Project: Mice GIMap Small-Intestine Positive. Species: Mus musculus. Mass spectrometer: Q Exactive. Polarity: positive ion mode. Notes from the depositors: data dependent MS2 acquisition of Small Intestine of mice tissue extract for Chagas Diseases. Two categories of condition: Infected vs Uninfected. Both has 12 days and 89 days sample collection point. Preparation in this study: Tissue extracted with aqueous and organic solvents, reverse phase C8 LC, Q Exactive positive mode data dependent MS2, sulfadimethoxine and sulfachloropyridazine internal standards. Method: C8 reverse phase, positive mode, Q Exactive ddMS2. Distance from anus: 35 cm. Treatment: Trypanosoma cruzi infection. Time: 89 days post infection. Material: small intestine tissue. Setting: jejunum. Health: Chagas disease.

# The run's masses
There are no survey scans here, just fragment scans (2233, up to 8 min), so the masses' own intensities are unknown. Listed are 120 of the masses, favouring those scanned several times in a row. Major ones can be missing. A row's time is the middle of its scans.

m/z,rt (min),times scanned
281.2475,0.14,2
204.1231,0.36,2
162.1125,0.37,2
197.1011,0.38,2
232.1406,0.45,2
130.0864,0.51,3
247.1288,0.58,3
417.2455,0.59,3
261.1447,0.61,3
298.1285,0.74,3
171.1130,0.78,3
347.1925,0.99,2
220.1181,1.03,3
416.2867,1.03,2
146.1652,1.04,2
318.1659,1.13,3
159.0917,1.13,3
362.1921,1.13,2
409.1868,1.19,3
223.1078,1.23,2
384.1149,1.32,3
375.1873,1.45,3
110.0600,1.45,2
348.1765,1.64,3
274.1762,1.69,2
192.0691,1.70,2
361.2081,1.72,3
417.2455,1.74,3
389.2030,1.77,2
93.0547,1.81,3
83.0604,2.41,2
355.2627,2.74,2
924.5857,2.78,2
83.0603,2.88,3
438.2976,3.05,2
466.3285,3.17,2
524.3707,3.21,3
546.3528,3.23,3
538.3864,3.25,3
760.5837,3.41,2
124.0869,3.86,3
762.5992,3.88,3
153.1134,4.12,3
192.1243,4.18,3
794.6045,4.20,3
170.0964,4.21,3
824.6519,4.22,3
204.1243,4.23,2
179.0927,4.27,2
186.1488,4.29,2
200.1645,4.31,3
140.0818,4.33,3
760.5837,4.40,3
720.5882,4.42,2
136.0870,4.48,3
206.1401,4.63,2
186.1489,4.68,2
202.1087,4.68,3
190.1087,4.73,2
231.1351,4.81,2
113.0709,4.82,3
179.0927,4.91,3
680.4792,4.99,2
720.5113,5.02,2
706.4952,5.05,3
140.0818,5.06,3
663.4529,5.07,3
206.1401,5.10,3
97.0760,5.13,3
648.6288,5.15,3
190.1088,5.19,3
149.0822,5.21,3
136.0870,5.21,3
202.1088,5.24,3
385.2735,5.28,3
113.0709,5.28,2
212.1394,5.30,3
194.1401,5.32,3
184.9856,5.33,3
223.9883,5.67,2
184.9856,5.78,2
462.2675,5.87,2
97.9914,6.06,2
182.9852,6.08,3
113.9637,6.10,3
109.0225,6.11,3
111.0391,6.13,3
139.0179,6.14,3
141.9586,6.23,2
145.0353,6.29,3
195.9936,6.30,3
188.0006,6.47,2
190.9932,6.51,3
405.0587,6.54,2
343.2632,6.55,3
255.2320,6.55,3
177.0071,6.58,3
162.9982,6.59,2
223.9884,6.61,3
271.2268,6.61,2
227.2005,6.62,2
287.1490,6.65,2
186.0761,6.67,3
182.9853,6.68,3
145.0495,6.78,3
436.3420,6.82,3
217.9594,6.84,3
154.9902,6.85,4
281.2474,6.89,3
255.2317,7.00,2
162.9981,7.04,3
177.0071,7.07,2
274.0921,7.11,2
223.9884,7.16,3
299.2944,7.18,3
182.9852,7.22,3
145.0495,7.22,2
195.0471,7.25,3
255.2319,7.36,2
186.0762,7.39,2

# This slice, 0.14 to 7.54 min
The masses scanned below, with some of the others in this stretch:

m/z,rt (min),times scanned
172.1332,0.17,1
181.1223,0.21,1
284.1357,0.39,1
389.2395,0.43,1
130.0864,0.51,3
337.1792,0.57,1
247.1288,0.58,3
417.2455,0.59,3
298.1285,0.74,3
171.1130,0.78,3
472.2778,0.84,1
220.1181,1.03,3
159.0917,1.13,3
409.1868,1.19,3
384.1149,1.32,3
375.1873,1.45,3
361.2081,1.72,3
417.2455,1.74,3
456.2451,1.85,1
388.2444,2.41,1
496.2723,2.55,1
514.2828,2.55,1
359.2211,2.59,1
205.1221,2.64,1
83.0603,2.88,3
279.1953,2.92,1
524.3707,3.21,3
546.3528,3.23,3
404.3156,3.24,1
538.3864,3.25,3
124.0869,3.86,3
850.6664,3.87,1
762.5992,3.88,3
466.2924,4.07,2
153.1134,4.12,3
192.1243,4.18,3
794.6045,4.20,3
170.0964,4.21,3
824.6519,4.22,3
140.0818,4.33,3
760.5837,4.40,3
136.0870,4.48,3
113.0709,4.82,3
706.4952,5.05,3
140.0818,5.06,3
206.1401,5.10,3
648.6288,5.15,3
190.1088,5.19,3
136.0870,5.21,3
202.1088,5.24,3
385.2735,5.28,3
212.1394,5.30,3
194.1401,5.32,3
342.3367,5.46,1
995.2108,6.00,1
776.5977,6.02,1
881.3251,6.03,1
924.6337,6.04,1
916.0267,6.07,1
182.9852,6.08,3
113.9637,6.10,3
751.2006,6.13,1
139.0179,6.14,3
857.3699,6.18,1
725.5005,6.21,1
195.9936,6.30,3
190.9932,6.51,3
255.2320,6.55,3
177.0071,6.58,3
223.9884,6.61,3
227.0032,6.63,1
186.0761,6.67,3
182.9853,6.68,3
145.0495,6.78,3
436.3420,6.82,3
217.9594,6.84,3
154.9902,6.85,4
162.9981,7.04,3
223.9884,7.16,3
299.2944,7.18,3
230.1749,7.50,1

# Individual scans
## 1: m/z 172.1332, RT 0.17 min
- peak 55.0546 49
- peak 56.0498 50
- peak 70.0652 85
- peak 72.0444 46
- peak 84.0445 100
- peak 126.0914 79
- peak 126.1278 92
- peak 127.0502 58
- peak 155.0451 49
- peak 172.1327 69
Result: Composition C9H18NO2+; not identified further. Estimated probability 0.99.
Peak formulas, by exact mass: 55.0546: C4H7+; 56.0498: C3H6N+; 70.0652: C4H8N+; 72.0444: C3H6NO+; 84.0445: C4H6NO+ (C5H12O lost); 126.0914: C7H12NO+ (C2H6O lost); 126.1278: C8H16N+ (CH2O2 lost); 172.1327: C9H18NO2+ (precursor)

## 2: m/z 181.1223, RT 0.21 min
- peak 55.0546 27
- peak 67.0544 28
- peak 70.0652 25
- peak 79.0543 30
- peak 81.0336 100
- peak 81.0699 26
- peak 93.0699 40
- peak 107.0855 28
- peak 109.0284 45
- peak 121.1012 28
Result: Precursor ion composition C11H17O2+; no structure assigned.
Peak formulas, by exact mass: 55.0546: C4H7+; 67.0544: C5H7+; 79.0543: C6H7+; 81.0336: C5H5O+; 81.0699: C6H9+; 93.0699: C7H9+ (C4H8O2 lost); 107.0855: C8H11+ (C3H6O2 lost); 109.0284: C6H5O2+ (C5H12 lost); 121.1012: C9H13+ (C2H4O2 lost)

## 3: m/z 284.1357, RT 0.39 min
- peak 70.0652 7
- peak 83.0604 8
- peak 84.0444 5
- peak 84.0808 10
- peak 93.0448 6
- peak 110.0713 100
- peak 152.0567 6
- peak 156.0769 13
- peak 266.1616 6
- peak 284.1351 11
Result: Ion C11H18N5O4+, likely [M+H]+ of C11H17N5O4; structure open. Estimated probability 0.98. Likely class: Carboxylic acids and derivatives.
Ranked candidates for C11H17N5O4 [M+H]+: Histidylglutamine, NC(=O)CCC(NC(=O)C(N)Cc1c[nH]cn1)C(=O)O: 0.11; glutaminylhistidine, NC(=O)CCC(N)C(=O)NC(Cc1cnc[nH]1)C(=O)O: 0.05; not listed: 0.84
Peak formulas, by exact mass: 70.0652: C4H8N+; 83.0604: C4H7N2+; 84.0444: C4H6NO+; 84.0808: C5H10N+; 93.0448: C5H5N2+; 110.0713: C5H8N3+; 152.0567: C5H6N5O+; 156.0769: C6H10N3O2+; 284.1351: C11H18N5O4+ (precursor)

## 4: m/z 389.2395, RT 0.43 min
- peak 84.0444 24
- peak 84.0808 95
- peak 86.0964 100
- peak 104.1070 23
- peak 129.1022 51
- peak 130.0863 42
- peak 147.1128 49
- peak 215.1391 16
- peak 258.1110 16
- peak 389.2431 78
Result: Level 3: related to the [M+H]+ ion of isoleucyl-lysine, CCC(C)C(N)C(=O)NC(CCCCN)C(=O)O, with +C5H7NO3 (+129.0426 Da). (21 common, 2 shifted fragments) Likely C17H32N4O6, observed as [M+H]+. The link is tentative.
Peak formulas, by exact mass: 84.0444: C4H6NO+; 84.0808: C5H10N+; 86.0964: C5H12N+; 129.1022: C6H13N2O+; 130.0863: C6H12NO2+; 147.1128: C6H15N2O2+; 215.1391: C10H19N2O3+; 258.1110: C12H18O6+•; 389.2431: C17H33N4O6+ (precursor)

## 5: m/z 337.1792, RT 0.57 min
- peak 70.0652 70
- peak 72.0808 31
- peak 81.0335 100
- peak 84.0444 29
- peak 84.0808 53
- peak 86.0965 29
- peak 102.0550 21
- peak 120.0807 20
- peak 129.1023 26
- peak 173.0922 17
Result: Fragments with one fitting formula: 173.0922 C7H13N2O3+, 129.1023 C6H13N2O+, 120.0807 C8H10N+, 102.0550 C4H8NO2+, 86.0965 C5H12N+, 84.0808 C5H10N+, 84.0444 C4H6NO+, 81.0335 C5H5O+, 72.0808 C4H10N+, 70.0652 C4H8N+. Commonly read as 120.0807 (phenylalanine immonium), 86.0965 (leucine or isoleucine immonium), 84.0808 (lysine or pipecolate immonium), though other structures fit. Tentative formulas, best first: C14H29N2O5S+ 0.49.

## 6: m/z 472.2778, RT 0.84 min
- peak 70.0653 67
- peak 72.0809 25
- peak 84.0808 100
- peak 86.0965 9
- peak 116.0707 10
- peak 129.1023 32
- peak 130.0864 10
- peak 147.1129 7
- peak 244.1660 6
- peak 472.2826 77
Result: Fragments with one fitting formula: 147.1129 C6H15N2O2+, 130.0864 C6H12NO2+, 129.1023 C6H13N2O+, 116.0707 C5H10NO2+, 86.0965 C5H12N+, 84.0808 C5H10N+, 72.0809 C4H10N+, 70.0653 C4H8N+. Commonly read as 84.0808 (lysine or pipecolate immonium), 70.0653 (proline immonium), though other structures fit.

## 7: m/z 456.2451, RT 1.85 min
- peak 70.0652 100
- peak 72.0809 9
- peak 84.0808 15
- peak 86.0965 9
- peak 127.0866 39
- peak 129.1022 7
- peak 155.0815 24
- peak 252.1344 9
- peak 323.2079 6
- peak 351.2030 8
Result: Ion C20H34N5O7+, likely [M+H]+ of C20H33N5O7; structure open. Estimated probability 1.00. Likely class: Polypeptides.
Ranked candidates for C20H33N5O7 [M+H]+: CC(C)C(NC(=O)C1CCCN1C(=O)C1CCCN1C(=O)CN)C(=O)NC(CO)C(=O)O (in silico): 0.22; not listed: 0.78
Peak formulas, by exact mass: 70.0652: C4H8N+; 72.0809: C4H10N+; 84.0808: C5H10N+; 86.0965: C5H12N+; 127.0866: C6H11N2O+; 129.1022: C6H13N2O+; 155.0815: C7H11N2O2+; 252.1344: C12H18N3O3+; 351.2030: C17H27N4O4+

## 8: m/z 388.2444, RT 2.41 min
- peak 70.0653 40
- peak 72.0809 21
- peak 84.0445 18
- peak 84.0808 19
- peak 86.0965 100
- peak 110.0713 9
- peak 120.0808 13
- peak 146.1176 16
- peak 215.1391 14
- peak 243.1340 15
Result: Ion C18H34N3O6+, likely [M+H]+ of C18H33N3O6; structure open. Estimated probability 0.95. Likely class: Polypeptides.
Peak formulas, by exact mass: 70.0653: C4H8N+; 72.0809: C4H10N+; 84.0445: C4H6NO+; 84.0808: C5H10N+; 86.0965: C5H12N+; 110.0713: C5H8N3+; 120.0808: C8H10N+; 146.1176: C7H16NO2+; 215.1391: C10H19N2O3+; 243.1340: C11H19N2O4+

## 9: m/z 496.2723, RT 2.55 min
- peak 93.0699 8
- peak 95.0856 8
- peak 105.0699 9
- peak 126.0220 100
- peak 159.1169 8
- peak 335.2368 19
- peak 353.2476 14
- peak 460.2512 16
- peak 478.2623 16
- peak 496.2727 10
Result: Composition C26H42NO6S+; not identified further. Estimated probability 1.00. Likely class: Steroids and steroid derivatives.
Peak formulas, by exact mass: 93.0699: C7H9+; 95.0856: C7H11+; 105.0699: C8H9+; 126.0220: C2H8NO3S+; 159.1169: C12H15+; 335.2368: C24H31O+; 353.2476: C24H33O2+; 460.2512: C26H38NO4S+ (2 H2O lost); 478.2623: C26H40NO5S+ (H2O lost); 496.2727: C26H42NO6S+ (precursor)

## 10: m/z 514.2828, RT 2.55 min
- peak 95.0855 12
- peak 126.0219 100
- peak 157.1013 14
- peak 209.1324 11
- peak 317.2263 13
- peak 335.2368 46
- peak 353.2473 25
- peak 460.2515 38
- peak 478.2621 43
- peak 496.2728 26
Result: Ion C26H44NO7S+, likely [M+H]+ of C26H43NO7S; structure open. Estimated probability 0.94. Likely class: Steroids and steroid derivatives.
Ranked candidates for C26H43NO7S [M+H]+: 7-oxo-taurodeoxycholate, CC(CCC(=O)NCCS(=O)(=O)O)C1CCC2C3C(=O)CC4CC(O)CCC4(C)C3CC(O)C12C: 0.07; CC(CCC(=O)NCCS(=O)(=O)O)C1CCC2C3C(=O)C(O)C4CC(O)CCC4(C)C3CCC12C (in silico): 0.06; not listed: 0.87
Peak formulas, by exact mass: 95.0855: C7H11+; 126.0219: C2H8NO3S+; 157.1013: C12H13+; 209.1324: C16H17+; 317.2263: C24H29+; 335.2368: C24H31O+; 353.2473: C24H33O2+; 460.2515: C26H38NO4S+ (3 H2O lost); 478.2621: C26H40NO5S+ (2 H2O lost); 496.2728: C26H42NO6S+ (H2O lost)

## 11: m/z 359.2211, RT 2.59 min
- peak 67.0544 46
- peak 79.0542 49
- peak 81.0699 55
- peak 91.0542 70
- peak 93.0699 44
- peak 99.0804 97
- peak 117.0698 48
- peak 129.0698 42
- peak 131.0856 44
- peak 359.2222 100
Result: Composition C22H31O4+; not identified further. Estimated probability 1.00.
Peak formulas, by exact mass: 67.0544: C5H7+; 79.0542: C6H7+; 81.0699: C6H9+; 91.0542: C7H7+; 93.0699: C7H9+; 99.0804: C6H11O+; 117.0698: C9H9+; 129.0698: C10H9+; 131.0856: C10H11+; 359.2222: C22H31O4+ (precursor)

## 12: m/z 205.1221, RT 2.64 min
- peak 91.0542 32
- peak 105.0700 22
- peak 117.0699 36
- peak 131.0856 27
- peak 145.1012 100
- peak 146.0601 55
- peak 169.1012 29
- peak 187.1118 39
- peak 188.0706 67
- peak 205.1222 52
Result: Composition C13H17O2+; not identified further. Estimated probability 0.99.
Peak formulas, by exact mass: 91.0542: C7H7+; 105.0700: C8H9+; 117.0699: C9H9+ (C4H8O2 lost); 131.0856: C10H11+ (C3H6O2 lost); 145.1012: C11H13+ (C2H4O2 lost); 169.1012: C13H13+ (2 H2O lost); 187.1118: C13H15O+ (H2O lost); 205.1222: C13H17O2+ (precursor)

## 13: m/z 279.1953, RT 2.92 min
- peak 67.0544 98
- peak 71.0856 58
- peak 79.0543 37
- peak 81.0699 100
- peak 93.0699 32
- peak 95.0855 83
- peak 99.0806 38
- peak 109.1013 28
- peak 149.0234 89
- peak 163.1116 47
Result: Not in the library, but it fragments like FA 18:3;O offset by -16.0313 = -CH4. (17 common, 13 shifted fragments) Formula C17H26O3, [M+H]+. Treat the relationship as a lead only.
Peak formulas, by exact mass: 67.0544: C5H7+; 71.0856: C5H11+; 79.0543: C6H7+; 81.0699: C6H9+; 93.0699: C7H9+; 95.0855: C7H11+; 99.0806: C6H11O+; 109.1013: C8H13+; 163.1116: C11H15O+

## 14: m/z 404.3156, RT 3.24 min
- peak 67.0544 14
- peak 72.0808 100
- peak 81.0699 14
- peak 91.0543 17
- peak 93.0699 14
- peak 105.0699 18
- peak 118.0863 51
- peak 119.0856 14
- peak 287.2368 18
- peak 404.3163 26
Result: Ion C25H42NO3+, likely [M+H]+ of C25H41NO3; structure open. Estimated probability 0.94. Likely class: Carboxylic acids and derivatives.
Peak formulas, by exact mass: 67.0544: C5H7+; 72.0808: C4H10N+; 81.0699: C6H9+; 91.0543: C7H7+; 93.0699: C7H9+; 105.0699: C8H9+; 118.0863: C5H12NO2+; 119.0856: C9H11+; 287.2368: C20H31O+; 404.3163: C25H42NO3+ (precursor)

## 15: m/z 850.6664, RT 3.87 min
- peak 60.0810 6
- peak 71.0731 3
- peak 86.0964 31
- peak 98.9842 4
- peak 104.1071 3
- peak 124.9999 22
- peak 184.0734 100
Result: [M+H]+ of PC O-42:5, C50H92NO7P (rule-based lipid annotation).
Peak formulas, by exact mass: 60.0810: C3H10N+; 86.0964: C5H12N+; 124.9999: C2H6O4P+; 184.0734: C5H15NO4P+

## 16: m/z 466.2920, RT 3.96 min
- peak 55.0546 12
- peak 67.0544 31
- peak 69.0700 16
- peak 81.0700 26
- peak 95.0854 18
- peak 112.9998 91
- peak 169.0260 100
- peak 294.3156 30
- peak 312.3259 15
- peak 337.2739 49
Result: Composition C22H45NO7P+; not identified further. Estimated probability 1.00. Likely class: Glycerophospholipids.
Peak formulas, by exact mass: 55.0546: C4H7+; 67.0544: C5H7+; 69.0700: C5H9+; 81.0700: C6H9+; 95.0854: C7H11+; 112.9998: CH6O4P+; 169.0260: C4H10O5P+; 294.3156: C20H40N+; 312.3259: C20H42NO+; 337.2739: C21H37O3+

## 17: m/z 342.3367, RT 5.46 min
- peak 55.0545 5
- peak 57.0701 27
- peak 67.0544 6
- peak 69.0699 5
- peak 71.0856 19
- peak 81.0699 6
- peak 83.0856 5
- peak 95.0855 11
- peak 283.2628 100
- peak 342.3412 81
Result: Precursor loses C3H9N to 283.2628. Tentative formulas, best first: C21H44NO2+ 0.84. Top candidate: [M+H]+ of C21H43NO2. If C21H44NO2+: assigned product ions: 283.2628 C18H35O2+, 95.0855 C7H11+, 83.0856 C6H11+, 81.0699 C6H9+, 71.0856 C5H11+, 69.0699 C5H9+, 67.0544 C5H7+, 57.0701 C4H9+, 55.0545 C4H7+.

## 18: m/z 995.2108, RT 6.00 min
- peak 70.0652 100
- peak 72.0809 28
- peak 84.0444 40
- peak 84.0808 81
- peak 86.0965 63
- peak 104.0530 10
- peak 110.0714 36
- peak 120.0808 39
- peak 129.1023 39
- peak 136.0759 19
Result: Fragments with one fitting formula: 136.0759 C8H10NO+, 129.1023 C6H13N2O+, 120.0808 C8H10N+, 110.0714 C5H8N3+, 86.0965 C5H12N+, 84.0808 C5H10N+, 84.0444 C4H6NO+, 72.0809 C4H10N+, 70.0652 C4H8N+. Commonly read as 136.0759 (tyrosine immonium), 120.0808 (phenylalanine immonium), 110.0714 (histidine immonium), though other structures fit.

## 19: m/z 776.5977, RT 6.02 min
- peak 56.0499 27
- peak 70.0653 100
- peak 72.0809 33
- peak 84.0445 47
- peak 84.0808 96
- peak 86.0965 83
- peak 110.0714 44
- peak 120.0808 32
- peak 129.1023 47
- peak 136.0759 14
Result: Fragments with one fitting formula: 136.0759 C8H10NO+, 129.1023 C6H13N2O+, 120.0808 C8H10N+, 110.0714 C5H8N3+, 86.0965 C5H12N+, 84.0808 C5H10N+, 84.0445 C4H6NO+, 72.0809 C4H10N+, 70.0653 C4H8N+, 56.0499 C3H6N+. Commonly read as 120.0808 (phenylalanine immonium), 110.0714 (histidine immonium), 86.0965 (leucine or isoleucine immonium), though other structures fit.

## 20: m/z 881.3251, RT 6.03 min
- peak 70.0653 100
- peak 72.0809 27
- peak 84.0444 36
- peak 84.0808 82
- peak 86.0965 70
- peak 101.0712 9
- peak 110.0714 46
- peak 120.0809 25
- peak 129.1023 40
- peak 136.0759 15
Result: Fragments with one fitting formula: 136.0759 C8H10NO+, 129.1023 C6H13N2O+, 120.0809 C8H10N+, 110.0714 C5H8N3+, 101.0712 C4H9N2O+, 86.0965 C5H12N+, 84.0808 C5H10N+, 84.0444 C4H6NO+, 72.0809 C4H10N+, 70.0653 C4H8N+. Commonly read as 136.0759 (tyrosine immonium), 120.0809 (phenylalanine immonium), 110.0714 (histidine immonium), though other structures fit.

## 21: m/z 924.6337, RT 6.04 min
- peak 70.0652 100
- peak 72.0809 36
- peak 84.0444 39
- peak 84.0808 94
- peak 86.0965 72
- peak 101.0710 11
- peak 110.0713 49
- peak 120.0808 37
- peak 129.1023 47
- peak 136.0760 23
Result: Fragments with one fitting formula: 136.0760 C8H10NO+, 129.1023 C6H13N2O+, 120.0808 C8H10N+, 110.0713 C5H8N3+, 101.0710 C4H9N2O+, 86.0965 C5H12N+, 84.0808 C5H10N+, 84.0444 C4H6NO+, 72.0809 C4H10N+, 70.0652 C4H8N+. Commonly read as 136.0760 (tyrosine immonium), 120.0808 (phenylalanine immonium), 110.0713 (histidine immonium), though other structures fit.

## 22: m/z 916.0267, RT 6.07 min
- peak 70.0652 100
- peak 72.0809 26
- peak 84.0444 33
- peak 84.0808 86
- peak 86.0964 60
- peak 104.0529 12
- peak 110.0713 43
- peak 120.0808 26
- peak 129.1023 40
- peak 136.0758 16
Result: Fragments with one fitting formula: 136.0758 C8H10NO+, 129.1023 C6H13N2O+, 120.0808 C8H10N+, 110.0713 C5H8N3+, 86.0964 C5H12N+, 84.0808 C5H10N+, 84.0444 C4H6NO+, 72.0809 C4H10N+, 70.0652 C4H8N+. Commonly read as 136.0758 (tyrosine immonium), 120.0808 (phenylalanine immonium), 110.0713 (histidine immonium), though other structures fit.

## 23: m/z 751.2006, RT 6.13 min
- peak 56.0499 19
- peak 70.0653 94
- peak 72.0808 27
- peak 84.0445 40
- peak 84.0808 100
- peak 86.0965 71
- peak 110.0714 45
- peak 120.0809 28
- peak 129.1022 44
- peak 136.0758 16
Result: Fragments with one fitting formula: 136.0758 C8H10NO+, 129.1022 C6H13N2O+, 120.0809 C8H10N+, 110.0714 C5H8N3+, 86.0965 C5H12N+, 84.0808 C5H10N+, 84.0445 C4H6NO+, 72.0808 C4H10N+, 70.0653 C4H8N+, 56.0499 C3H6N+. Commonly read as 136.0758 (tyrosine immonium), 120.0809 (phenylalanine immonium), 110.0714 (histidine immonium), though other structures fit.

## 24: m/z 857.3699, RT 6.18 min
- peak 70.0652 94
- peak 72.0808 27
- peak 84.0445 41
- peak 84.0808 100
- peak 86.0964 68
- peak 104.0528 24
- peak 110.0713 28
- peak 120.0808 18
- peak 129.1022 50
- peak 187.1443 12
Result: Fragments with one fitting formula: 129.1022 C6H13N2O+, 120.0808 C8H10N+, 110.0713 C5H8N3+, 86.0964 C5H12N+, 84.0808 C5H10N+, 84.0445 C4H6NO+, 72.0808 C4H10N+, 70.0652 C4H8N+. Commonly read as 120.0808 (phenylalanine immonium), 110.0713 (histidine immonium), 86.0964 (leucine or isoleucine immonium), though other structures fit.

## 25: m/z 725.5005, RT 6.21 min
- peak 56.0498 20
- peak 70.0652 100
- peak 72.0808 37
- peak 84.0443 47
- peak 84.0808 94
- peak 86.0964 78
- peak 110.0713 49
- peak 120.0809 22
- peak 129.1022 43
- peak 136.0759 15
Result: Fragments with one fitting formula: 136.0759 C8H10NO+, 129.1022 C6H13N2O+, 120.0809 C8H10N+, 110.0713 C5H8N3+, 86.0964 C5H12N+, 84.0808 C5H10N+, 84.0443 C4H6NO+, 72.0808 C4H10N+, 70.0652 C4H8N+, 56.0498 C3H6N+. Commonly read as 136.0759 (tyrosine immonium), 120.0809 (phenylalanine immonium), 110.0713 (histidine immonium), though other structures fit.

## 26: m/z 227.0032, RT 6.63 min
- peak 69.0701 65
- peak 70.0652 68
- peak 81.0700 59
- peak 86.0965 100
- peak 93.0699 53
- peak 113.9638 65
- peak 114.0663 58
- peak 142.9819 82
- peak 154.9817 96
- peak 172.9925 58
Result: Unassigned.

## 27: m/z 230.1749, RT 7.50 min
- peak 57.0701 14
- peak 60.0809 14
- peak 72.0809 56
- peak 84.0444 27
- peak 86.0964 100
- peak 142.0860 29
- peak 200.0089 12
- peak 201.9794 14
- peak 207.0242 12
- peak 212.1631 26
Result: Composition C12H24NO3+; not identified further. Estimated probability 1.00. Likely class: Carboxylic acids and derivatives.
Peak formulas, by exact mass: 57.0701: C4H9+; 60.0809: C3H10N+; 72.0809: C4H10N+; 84.0444: C4H6NO+; 86.0964: C5H12N+; 142.0860: C7H12NO2+ (C5H12O lost)

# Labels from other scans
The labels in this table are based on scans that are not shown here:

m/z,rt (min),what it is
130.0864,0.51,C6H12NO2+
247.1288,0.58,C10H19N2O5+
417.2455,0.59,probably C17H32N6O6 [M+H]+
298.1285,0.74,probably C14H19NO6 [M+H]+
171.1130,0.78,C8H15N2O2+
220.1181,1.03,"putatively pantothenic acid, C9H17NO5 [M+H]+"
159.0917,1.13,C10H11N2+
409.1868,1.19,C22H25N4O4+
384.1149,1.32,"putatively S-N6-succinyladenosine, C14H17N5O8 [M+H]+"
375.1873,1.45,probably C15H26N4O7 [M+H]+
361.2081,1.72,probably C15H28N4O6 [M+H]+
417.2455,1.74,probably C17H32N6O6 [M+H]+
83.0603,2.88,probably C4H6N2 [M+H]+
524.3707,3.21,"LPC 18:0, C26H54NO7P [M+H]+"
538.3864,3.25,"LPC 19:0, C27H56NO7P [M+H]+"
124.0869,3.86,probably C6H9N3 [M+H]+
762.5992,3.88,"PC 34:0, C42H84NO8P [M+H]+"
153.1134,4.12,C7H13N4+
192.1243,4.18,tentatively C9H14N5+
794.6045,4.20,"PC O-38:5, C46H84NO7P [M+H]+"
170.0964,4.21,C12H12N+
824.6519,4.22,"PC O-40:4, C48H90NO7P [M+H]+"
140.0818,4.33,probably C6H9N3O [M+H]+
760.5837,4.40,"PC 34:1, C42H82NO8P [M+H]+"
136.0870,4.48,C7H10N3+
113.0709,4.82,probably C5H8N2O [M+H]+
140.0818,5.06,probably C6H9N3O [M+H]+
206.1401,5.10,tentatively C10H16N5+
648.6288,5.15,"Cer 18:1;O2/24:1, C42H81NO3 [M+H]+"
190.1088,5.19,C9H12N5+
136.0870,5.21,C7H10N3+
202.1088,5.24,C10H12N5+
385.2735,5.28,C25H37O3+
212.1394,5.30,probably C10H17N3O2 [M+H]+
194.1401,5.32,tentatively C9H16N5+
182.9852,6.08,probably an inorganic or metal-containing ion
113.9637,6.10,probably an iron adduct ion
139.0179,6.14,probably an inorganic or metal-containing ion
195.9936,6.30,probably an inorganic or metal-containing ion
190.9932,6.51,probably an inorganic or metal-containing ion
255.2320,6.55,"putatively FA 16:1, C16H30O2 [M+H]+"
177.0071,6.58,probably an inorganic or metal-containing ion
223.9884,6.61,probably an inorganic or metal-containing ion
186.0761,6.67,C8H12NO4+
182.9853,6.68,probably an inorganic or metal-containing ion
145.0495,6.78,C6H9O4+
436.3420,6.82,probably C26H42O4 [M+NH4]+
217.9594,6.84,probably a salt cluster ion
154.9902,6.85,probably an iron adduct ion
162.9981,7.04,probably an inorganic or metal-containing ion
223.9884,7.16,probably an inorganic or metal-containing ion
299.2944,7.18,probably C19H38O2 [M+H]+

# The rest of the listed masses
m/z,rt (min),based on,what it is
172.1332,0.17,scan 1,C9H18NO2+
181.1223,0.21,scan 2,C11H17O2+
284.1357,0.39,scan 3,probably C11H17N5O4 [M+H]+
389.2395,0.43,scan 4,probably C17H32N4O6 [M+H]+
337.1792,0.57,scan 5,unknown
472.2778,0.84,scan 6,unknown
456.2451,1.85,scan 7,probably C20H33N5O7 [M+H]+
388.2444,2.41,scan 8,probably C18H33N3O6 [M+H]+
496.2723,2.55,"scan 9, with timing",probably [M+H-H2O]+ of the molecule that gives 514.2828 (C26H43NO7S)
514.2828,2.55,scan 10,probably C26H43NO7S [M+H]+
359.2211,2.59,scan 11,C22H31O4+
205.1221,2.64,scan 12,C13H17O2+
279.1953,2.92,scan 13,probably C17H26O3 [M+H]+
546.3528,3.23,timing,probably [M+Na]+ of the molecule that gives 524.3707 (LPC 18:0)
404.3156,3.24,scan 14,probably C25H41NO3 [M+H]+
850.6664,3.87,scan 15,"PC O-42:5, C50H92NO7P [M+H]+"
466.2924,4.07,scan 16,C22H45NO7P+
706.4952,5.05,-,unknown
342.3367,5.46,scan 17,unknown
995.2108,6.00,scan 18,unknown
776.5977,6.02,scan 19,unknown
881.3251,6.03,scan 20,unknown
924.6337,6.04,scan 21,unknown
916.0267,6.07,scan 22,unknown
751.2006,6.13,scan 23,unknown
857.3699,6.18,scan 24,unknown
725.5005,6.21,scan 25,unknown
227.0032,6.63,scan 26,unknown
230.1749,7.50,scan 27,C12H24NO3+

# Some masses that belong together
- At 2.55 min, 2 masses probably come from one molecule, C26H43NO7S: 514.2828 [M+H]+ and 496.2723 [M+H-H2O]+.
- At 3.21 min, 2 masses probably come from one molecule, LPC 18:0 (C26H54NO7P): 524.3707 [M+H]+ and 546.3528 [M+Na]+.